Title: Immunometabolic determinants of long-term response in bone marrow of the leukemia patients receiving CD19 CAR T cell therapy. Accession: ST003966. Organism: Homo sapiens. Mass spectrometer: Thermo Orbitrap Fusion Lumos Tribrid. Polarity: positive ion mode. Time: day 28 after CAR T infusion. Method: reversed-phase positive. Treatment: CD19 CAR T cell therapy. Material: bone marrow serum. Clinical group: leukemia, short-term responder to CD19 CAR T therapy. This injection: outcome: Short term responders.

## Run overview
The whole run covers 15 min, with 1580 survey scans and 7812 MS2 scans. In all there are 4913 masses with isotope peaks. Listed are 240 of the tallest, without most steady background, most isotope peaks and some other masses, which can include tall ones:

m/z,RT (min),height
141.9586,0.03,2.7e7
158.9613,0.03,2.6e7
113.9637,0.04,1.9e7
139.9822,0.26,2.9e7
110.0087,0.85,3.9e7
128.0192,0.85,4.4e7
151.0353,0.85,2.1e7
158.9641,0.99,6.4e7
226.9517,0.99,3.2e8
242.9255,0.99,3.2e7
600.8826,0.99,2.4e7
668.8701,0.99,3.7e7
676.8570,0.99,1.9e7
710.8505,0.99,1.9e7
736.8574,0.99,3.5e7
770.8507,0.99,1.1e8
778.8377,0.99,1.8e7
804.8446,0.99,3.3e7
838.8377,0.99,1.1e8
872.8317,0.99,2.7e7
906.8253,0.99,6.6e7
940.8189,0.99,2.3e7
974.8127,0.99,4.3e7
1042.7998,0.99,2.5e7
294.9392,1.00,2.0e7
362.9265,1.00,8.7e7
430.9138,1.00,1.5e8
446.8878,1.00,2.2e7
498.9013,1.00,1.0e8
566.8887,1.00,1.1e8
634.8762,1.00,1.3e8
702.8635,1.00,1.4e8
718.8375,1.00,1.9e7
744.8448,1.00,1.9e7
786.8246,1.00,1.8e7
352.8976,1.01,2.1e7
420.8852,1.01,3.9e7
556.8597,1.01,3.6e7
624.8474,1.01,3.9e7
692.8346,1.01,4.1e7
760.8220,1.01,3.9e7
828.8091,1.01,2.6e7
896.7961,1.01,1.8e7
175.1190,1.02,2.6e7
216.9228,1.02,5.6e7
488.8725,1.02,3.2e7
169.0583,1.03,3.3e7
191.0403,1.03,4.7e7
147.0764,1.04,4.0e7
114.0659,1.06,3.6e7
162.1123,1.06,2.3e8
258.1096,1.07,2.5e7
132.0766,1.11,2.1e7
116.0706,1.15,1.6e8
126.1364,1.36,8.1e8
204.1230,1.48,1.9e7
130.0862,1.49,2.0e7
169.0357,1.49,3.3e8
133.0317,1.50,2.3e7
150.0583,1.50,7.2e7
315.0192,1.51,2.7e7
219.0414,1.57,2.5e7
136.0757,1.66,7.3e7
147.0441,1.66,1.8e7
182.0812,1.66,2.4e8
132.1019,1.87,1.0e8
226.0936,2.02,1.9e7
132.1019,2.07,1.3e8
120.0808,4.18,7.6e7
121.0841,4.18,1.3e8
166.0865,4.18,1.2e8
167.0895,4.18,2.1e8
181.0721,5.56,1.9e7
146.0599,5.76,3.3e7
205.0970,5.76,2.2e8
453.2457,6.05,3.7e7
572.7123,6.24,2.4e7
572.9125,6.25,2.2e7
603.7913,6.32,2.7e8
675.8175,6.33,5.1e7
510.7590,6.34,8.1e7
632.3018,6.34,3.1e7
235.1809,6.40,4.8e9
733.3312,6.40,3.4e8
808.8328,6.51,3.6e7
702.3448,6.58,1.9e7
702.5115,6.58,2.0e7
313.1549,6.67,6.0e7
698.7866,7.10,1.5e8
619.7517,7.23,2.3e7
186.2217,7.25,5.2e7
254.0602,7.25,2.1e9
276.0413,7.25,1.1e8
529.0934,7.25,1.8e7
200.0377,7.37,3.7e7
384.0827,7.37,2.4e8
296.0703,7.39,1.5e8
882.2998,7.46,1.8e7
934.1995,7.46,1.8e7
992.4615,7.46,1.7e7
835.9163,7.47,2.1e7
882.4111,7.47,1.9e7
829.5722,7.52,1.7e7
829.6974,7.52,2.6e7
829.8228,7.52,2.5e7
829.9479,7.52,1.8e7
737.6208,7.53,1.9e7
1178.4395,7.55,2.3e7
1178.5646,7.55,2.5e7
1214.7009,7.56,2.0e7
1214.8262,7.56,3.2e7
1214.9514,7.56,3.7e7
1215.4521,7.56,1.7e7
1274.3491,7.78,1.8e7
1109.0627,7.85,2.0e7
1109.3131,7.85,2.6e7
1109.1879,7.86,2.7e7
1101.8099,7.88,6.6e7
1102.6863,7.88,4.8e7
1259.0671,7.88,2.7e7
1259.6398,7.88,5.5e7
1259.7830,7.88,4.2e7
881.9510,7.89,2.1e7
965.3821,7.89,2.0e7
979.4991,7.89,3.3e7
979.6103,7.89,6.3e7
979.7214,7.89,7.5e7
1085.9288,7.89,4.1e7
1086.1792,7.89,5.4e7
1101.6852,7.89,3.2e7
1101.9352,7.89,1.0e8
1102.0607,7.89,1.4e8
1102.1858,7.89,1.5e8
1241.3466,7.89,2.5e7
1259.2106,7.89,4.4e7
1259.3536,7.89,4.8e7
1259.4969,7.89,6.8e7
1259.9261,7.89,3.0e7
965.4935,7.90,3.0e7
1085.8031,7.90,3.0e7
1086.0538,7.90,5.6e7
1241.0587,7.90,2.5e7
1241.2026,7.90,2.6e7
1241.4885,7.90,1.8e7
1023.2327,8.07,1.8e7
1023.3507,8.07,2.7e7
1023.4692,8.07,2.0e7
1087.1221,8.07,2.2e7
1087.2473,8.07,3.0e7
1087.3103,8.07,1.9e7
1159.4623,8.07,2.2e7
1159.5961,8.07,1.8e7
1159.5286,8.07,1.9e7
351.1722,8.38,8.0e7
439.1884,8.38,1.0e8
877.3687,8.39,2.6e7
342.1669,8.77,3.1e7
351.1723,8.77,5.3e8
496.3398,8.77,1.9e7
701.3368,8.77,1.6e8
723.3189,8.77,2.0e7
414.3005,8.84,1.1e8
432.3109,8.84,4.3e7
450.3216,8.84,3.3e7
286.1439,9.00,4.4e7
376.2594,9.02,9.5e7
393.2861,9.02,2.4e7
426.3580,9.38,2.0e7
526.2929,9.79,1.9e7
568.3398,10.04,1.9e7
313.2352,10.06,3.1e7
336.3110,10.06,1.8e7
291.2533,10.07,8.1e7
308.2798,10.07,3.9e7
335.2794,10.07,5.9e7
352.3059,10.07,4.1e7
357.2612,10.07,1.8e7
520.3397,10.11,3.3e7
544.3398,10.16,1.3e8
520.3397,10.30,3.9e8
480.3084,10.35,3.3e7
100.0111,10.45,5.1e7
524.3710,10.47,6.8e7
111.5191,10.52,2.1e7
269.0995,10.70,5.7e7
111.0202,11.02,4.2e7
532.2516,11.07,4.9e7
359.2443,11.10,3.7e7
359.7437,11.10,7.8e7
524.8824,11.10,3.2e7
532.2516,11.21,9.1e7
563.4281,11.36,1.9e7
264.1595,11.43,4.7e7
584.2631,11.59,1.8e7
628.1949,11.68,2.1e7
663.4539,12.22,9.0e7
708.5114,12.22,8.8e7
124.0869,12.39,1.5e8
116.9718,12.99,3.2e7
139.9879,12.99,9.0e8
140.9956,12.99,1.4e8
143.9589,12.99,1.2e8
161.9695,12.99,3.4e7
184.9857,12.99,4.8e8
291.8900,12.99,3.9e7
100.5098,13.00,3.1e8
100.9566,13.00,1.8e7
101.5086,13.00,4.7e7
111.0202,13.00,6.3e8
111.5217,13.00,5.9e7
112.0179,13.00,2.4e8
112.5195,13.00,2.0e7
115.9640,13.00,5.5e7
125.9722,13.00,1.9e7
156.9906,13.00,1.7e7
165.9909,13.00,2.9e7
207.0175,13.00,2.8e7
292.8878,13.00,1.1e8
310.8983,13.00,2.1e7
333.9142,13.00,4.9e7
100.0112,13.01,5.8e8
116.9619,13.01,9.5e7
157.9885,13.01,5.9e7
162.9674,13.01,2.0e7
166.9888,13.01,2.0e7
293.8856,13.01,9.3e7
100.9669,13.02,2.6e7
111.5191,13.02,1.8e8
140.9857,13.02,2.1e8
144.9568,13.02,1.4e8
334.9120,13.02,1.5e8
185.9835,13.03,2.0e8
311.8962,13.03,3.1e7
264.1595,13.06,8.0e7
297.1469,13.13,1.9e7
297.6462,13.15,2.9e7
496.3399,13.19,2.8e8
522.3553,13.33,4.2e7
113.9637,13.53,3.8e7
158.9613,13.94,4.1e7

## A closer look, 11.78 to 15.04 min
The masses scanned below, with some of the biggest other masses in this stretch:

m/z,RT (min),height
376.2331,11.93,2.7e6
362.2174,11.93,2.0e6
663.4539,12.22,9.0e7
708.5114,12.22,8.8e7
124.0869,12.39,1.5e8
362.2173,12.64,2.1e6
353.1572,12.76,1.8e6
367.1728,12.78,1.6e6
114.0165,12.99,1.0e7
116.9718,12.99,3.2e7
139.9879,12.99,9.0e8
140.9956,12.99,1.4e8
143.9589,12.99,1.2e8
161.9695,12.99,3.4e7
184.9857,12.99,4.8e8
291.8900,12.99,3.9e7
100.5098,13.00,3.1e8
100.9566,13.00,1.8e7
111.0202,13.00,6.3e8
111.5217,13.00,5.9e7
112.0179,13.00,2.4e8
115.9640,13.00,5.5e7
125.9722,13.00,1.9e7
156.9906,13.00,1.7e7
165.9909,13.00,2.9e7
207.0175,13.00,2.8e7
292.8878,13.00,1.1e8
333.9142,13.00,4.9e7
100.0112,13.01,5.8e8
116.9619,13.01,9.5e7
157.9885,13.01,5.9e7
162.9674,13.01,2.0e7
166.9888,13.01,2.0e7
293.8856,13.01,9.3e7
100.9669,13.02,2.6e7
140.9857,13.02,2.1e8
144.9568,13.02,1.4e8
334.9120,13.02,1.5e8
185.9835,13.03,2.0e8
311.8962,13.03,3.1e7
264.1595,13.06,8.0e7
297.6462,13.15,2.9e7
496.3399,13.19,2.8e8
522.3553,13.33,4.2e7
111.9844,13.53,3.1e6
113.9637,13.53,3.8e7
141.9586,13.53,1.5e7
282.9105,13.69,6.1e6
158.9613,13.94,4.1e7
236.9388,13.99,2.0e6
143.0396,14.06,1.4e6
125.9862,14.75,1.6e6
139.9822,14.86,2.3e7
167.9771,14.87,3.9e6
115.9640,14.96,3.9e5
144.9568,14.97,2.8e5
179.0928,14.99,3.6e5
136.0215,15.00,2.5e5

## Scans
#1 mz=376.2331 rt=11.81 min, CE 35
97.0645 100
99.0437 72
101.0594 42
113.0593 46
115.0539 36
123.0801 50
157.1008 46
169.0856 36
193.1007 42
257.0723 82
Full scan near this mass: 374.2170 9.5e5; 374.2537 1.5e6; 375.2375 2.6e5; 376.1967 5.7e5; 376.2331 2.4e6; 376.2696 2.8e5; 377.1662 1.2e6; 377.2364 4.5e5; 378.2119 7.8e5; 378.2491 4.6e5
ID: Likely formula C18H30O7 ([M+NH4]+, ion C18H34NO7+).
Peak assignments: 97.0645 C6H9O+ | 99.0437 C5H7O2+ | 101.0594 C5H9O2+ | 113.0593 C6H9O2+ | 115.0539 C9H7+ | 123.0801 C8H11O+ | 157.1008 C12H13+ | 169.0856 C9H13O3+ | 193.1007 C15H13+

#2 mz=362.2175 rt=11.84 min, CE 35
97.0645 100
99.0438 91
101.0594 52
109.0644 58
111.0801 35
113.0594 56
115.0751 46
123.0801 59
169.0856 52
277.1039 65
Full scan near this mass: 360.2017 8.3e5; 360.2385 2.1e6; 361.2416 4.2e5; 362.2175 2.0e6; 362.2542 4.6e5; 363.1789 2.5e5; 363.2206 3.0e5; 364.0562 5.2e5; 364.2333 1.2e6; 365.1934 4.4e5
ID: Likely formula C17H28O7 ([M+NH4]+, ion C17H32NO7+).
Peak assignments: 97.0645 C6H9O+ | 99.0438 C5H7O2+ | 101.0594 C5H9O2+ | 109.0644 C7H9O+ | 111.0801 C7H11O+ | 113.0594 C6H9O2+ | 115.0751 C6H11O2+ | 123.0801 C8H11O+ | 169.0856 C9H13O3+

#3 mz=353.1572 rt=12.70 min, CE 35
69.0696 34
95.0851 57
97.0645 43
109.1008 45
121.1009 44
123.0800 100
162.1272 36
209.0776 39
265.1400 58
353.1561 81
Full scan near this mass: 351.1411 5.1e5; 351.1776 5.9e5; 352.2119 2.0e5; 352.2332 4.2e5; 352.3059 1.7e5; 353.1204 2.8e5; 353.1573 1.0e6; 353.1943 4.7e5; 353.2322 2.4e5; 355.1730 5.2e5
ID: Ion formula probably C16H26NaO7+. This spectrum alone may not be enough to confirm it.
Peak assignments: 69.0696 C5H9+ | 95.0851 C7H11+ | 97.0645 C6H9O+ | 109.1008 C8H13+ | 121.1009 C9H13+ | 123.0800 C8H11O+ | 209.0776 C9H14NaO4+ | 265.1400 C13H22NaO4+ (C3H4O3 lost) | 353.1561 C16H26NaO7+ (precursor)

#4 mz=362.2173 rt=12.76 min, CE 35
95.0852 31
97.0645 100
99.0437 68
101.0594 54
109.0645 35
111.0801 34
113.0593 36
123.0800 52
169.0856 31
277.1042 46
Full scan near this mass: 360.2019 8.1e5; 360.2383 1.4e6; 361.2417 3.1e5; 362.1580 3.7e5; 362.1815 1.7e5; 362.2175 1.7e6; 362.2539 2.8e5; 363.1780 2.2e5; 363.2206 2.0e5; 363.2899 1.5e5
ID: Likely formula C17H28O7 ([M+NH4]+, ion C17H32NO7+).
Peak assignments: 95.0852 C7H11+ | 97.0645 C6H9O+ | 99.0437 C5H7O2+ | 101.0594 C5H9O2+ | 109.0645 C7H9O+ | 111.0801 C7H11O+ | 113.0593 C6H9O2+ | 123.0800 C8H11O+ | 169.0856 C9H13O3+

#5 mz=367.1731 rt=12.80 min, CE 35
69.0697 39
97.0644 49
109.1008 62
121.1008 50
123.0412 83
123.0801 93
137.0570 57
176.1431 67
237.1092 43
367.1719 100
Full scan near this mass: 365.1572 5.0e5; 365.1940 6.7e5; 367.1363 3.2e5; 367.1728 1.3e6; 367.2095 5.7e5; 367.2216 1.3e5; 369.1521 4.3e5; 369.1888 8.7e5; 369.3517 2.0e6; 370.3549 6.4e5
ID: Ion formula probably C17H28NaO7+. Another ion of the same compound would help confirm this.
Peak assignments: 69.0697 C5H9+ | 97.0644 C6H9O+ | 109.1008 C8H13+ | 121.1008 C9H13+ | 123.0412 C5H8NaO2+ | 123.0801 C8H11O+ | 137.0570 C6H10NaO2+ | 237.1092 C11H18NaO4+ | 367.1719 C17H28NaO7+ (precursor)

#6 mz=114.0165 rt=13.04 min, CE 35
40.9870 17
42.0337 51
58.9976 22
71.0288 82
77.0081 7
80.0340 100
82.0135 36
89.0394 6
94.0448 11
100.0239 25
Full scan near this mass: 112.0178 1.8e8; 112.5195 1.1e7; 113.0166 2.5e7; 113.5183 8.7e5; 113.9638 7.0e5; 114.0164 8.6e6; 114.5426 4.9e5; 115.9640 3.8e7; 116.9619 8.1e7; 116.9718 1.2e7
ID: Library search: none. No confident formula. By mass alone: 42.0337 C2H4N+.

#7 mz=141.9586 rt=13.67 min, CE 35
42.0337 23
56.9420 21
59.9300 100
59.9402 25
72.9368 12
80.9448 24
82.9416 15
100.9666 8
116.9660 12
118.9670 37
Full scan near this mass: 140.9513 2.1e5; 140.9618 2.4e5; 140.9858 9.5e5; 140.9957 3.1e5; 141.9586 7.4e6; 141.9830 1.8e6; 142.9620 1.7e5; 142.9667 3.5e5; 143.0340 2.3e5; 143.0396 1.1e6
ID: Likely inorganic or metal-containing ion.

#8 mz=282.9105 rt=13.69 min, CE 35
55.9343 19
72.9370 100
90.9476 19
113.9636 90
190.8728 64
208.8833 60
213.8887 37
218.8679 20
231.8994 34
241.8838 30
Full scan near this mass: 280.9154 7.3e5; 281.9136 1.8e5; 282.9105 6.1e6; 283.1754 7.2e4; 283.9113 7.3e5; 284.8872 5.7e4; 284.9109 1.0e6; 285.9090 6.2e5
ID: Likely inorganic or metal-containing ion.

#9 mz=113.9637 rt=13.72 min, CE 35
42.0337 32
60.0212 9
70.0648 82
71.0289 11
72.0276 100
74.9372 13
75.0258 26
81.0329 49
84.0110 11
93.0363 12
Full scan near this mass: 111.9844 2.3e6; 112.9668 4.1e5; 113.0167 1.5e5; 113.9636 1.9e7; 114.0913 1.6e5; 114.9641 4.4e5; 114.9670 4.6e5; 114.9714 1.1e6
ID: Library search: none. No confident formula.

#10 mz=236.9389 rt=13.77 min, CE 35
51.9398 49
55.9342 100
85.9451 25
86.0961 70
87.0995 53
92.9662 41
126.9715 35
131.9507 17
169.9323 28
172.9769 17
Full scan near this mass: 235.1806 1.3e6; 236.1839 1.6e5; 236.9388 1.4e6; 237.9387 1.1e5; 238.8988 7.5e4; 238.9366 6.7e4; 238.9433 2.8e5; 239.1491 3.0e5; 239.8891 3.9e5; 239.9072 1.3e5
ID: Likely inorganic or metal-containing ion.

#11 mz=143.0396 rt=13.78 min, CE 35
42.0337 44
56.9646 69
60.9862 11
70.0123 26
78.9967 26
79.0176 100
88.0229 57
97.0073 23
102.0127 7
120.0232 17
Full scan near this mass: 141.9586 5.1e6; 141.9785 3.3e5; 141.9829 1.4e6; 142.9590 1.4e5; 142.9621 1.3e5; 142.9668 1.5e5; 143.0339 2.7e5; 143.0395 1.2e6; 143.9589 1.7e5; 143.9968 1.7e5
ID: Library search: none. No confident formula. By mass alone: 42.0337 C2H4N+.

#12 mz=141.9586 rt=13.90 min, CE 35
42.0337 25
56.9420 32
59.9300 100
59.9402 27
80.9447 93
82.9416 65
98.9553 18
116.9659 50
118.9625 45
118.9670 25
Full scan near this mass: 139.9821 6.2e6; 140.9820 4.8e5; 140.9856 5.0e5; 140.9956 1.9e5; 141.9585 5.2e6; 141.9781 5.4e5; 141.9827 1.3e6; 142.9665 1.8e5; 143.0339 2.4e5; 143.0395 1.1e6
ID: Likely inorganic or metal-containing ion.

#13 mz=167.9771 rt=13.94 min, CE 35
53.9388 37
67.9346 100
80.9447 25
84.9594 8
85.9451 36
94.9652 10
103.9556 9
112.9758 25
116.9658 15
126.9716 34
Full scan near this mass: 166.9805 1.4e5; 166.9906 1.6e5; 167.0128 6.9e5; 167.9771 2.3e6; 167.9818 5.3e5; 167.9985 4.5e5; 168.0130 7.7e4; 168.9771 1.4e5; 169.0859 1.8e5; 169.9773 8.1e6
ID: Likely inorganic or metal-containing ion.

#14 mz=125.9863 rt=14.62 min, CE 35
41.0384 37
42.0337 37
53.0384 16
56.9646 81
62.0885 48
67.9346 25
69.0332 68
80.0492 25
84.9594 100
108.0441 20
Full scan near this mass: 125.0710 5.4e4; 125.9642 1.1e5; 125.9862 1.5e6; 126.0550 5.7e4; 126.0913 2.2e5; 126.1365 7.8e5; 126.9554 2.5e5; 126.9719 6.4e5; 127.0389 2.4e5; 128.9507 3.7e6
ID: Likely calcium adduct ion: CaC3H4NO2+.

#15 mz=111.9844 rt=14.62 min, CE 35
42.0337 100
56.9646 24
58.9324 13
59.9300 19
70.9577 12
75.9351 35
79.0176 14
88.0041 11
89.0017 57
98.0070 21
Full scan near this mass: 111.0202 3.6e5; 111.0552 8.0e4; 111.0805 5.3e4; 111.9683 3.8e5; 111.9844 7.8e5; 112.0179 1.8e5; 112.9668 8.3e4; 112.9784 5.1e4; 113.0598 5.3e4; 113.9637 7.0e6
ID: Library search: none. No confident formula.

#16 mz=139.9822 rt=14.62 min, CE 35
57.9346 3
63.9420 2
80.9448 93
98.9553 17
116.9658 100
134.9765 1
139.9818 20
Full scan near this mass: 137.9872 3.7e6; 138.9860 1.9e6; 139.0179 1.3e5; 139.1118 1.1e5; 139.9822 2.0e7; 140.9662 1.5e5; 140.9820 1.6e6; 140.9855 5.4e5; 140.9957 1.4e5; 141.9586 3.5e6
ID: Likely inorganic or metal-containing ion.

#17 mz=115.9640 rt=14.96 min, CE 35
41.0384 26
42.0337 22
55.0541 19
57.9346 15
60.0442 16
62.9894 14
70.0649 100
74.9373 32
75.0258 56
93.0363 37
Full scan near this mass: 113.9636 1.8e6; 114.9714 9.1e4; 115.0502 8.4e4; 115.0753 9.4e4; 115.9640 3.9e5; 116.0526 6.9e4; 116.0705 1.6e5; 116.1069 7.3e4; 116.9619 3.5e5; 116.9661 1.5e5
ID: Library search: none. No confident formula.

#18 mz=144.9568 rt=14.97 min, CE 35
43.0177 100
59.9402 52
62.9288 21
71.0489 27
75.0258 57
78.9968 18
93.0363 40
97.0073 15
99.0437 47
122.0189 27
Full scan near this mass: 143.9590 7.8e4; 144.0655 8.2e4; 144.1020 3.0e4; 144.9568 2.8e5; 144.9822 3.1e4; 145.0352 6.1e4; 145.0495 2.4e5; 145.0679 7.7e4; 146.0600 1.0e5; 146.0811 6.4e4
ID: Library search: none. No confident formula. The spectrum may be mixed.

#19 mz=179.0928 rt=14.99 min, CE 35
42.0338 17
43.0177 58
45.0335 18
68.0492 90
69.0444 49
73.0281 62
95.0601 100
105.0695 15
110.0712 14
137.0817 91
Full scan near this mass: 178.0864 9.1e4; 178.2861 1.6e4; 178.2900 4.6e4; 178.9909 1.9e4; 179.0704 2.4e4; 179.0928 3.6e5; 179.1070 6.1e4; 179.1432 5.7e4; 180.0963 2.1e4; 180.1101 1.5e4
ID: Ion formula probably C8H11N4O+.
Peak assignments: 42.0338 C2H4N+ | 43.0177 C2H3O+ | 45.0335 C2H5O+ | 68.0492 C4H6N+ | 69.0444 C3H5N2+ | 95.0601 C5H7N2+ (C3H4N2O lost) | 110.0712 C5H8N3+ (C3H3NO lost) | 137.0817 C6H9N4+ (C2H2O lost)

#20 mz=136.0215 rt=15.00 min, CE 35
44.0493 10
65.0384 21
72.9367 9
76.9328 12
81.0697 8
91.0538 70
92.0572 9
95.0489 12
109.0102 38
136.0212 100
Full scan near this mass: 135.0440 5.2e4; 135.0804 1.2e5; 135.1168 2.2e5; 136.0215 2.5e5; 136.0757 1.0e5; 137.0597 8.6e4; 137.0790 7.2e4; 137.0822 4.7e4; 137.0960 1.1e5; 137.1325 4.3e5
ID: Ion formula C7H6NS+; adduct and structure open. This scan alone may not settle the call.

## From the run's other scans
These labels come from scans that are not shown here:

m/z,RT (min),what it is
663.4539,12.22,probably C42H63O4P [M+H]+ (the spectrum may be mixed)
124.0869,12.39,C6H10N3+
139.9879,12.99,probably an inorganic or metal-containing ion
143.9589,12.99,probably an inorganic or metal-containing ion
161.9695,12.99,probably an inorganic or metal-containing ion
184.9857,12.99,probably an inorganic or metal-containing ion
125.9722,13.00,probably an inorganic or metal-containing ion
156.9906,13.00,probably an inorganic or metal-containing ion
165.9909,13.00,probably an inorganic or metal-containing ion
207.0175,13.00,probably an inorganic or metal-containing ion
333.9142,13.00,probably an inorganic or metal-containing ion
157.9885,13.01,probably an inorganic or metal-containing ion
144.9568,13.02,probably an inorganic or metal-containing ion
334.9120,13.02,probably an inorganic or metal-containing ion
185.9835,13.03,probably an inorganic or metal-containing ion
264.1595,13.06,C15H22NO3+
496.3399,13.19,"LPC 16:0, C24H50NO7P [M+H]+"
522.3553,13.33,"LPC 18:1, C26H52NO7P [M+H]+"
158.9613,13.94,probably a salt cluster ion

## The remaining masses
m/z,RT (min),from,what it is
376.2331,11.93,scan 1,probably C18H30O7 [M+NH4]+
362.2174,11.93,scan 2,probably C17H28O7 [M+NH4]+
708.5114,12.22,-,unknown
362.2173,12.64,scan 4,probably C17H28O7 [M+NH4]+
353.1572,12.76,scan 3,tentatively C16H26NaO7+
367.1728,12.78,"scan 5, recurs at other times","tentatively C17H28NaO7+ (perhaps background, or a peak's tail)"
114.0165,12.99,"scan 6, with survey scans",probably an isotope peak of 112.0179
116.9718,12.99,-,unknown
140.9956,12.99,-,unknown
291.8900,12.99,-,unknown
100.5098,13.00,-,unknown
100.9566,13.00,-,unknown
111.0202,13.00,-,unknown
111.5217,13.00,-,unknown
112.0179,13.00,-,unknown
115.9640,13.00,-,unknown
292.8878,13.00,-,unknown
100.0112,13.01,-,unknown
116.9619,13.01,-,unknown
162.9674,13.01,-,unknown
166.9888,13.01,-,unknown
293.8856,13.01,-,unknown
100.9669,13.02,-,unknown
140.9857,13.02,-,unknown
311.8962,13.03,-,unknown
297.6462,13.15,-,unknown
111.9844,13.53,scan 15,unknown
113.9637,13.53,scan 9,unknown
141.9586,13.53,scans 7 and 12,probably an inorganic or metal-containing ion
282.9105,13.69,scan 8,probably an inorganic or metal-containing ion
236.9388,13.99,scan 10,probably an inorganic or metal-containing ion
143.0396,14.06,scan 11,unknown
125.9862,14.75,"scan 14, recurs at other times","probably a calcium adduct ion (perhaps background, or a peak's tail)"
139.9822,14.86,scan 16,probably an inorganic or metal-containing ion
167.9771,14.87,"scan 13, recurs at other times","probably an inorganic or metal-containing ion (perhaps background, or a peak's tail)"
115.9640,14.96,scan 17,unknown
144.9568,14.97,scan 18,unknown
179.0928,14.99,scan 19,tentatively C8H11N4O+
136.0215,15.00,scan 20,probably C7H6NS+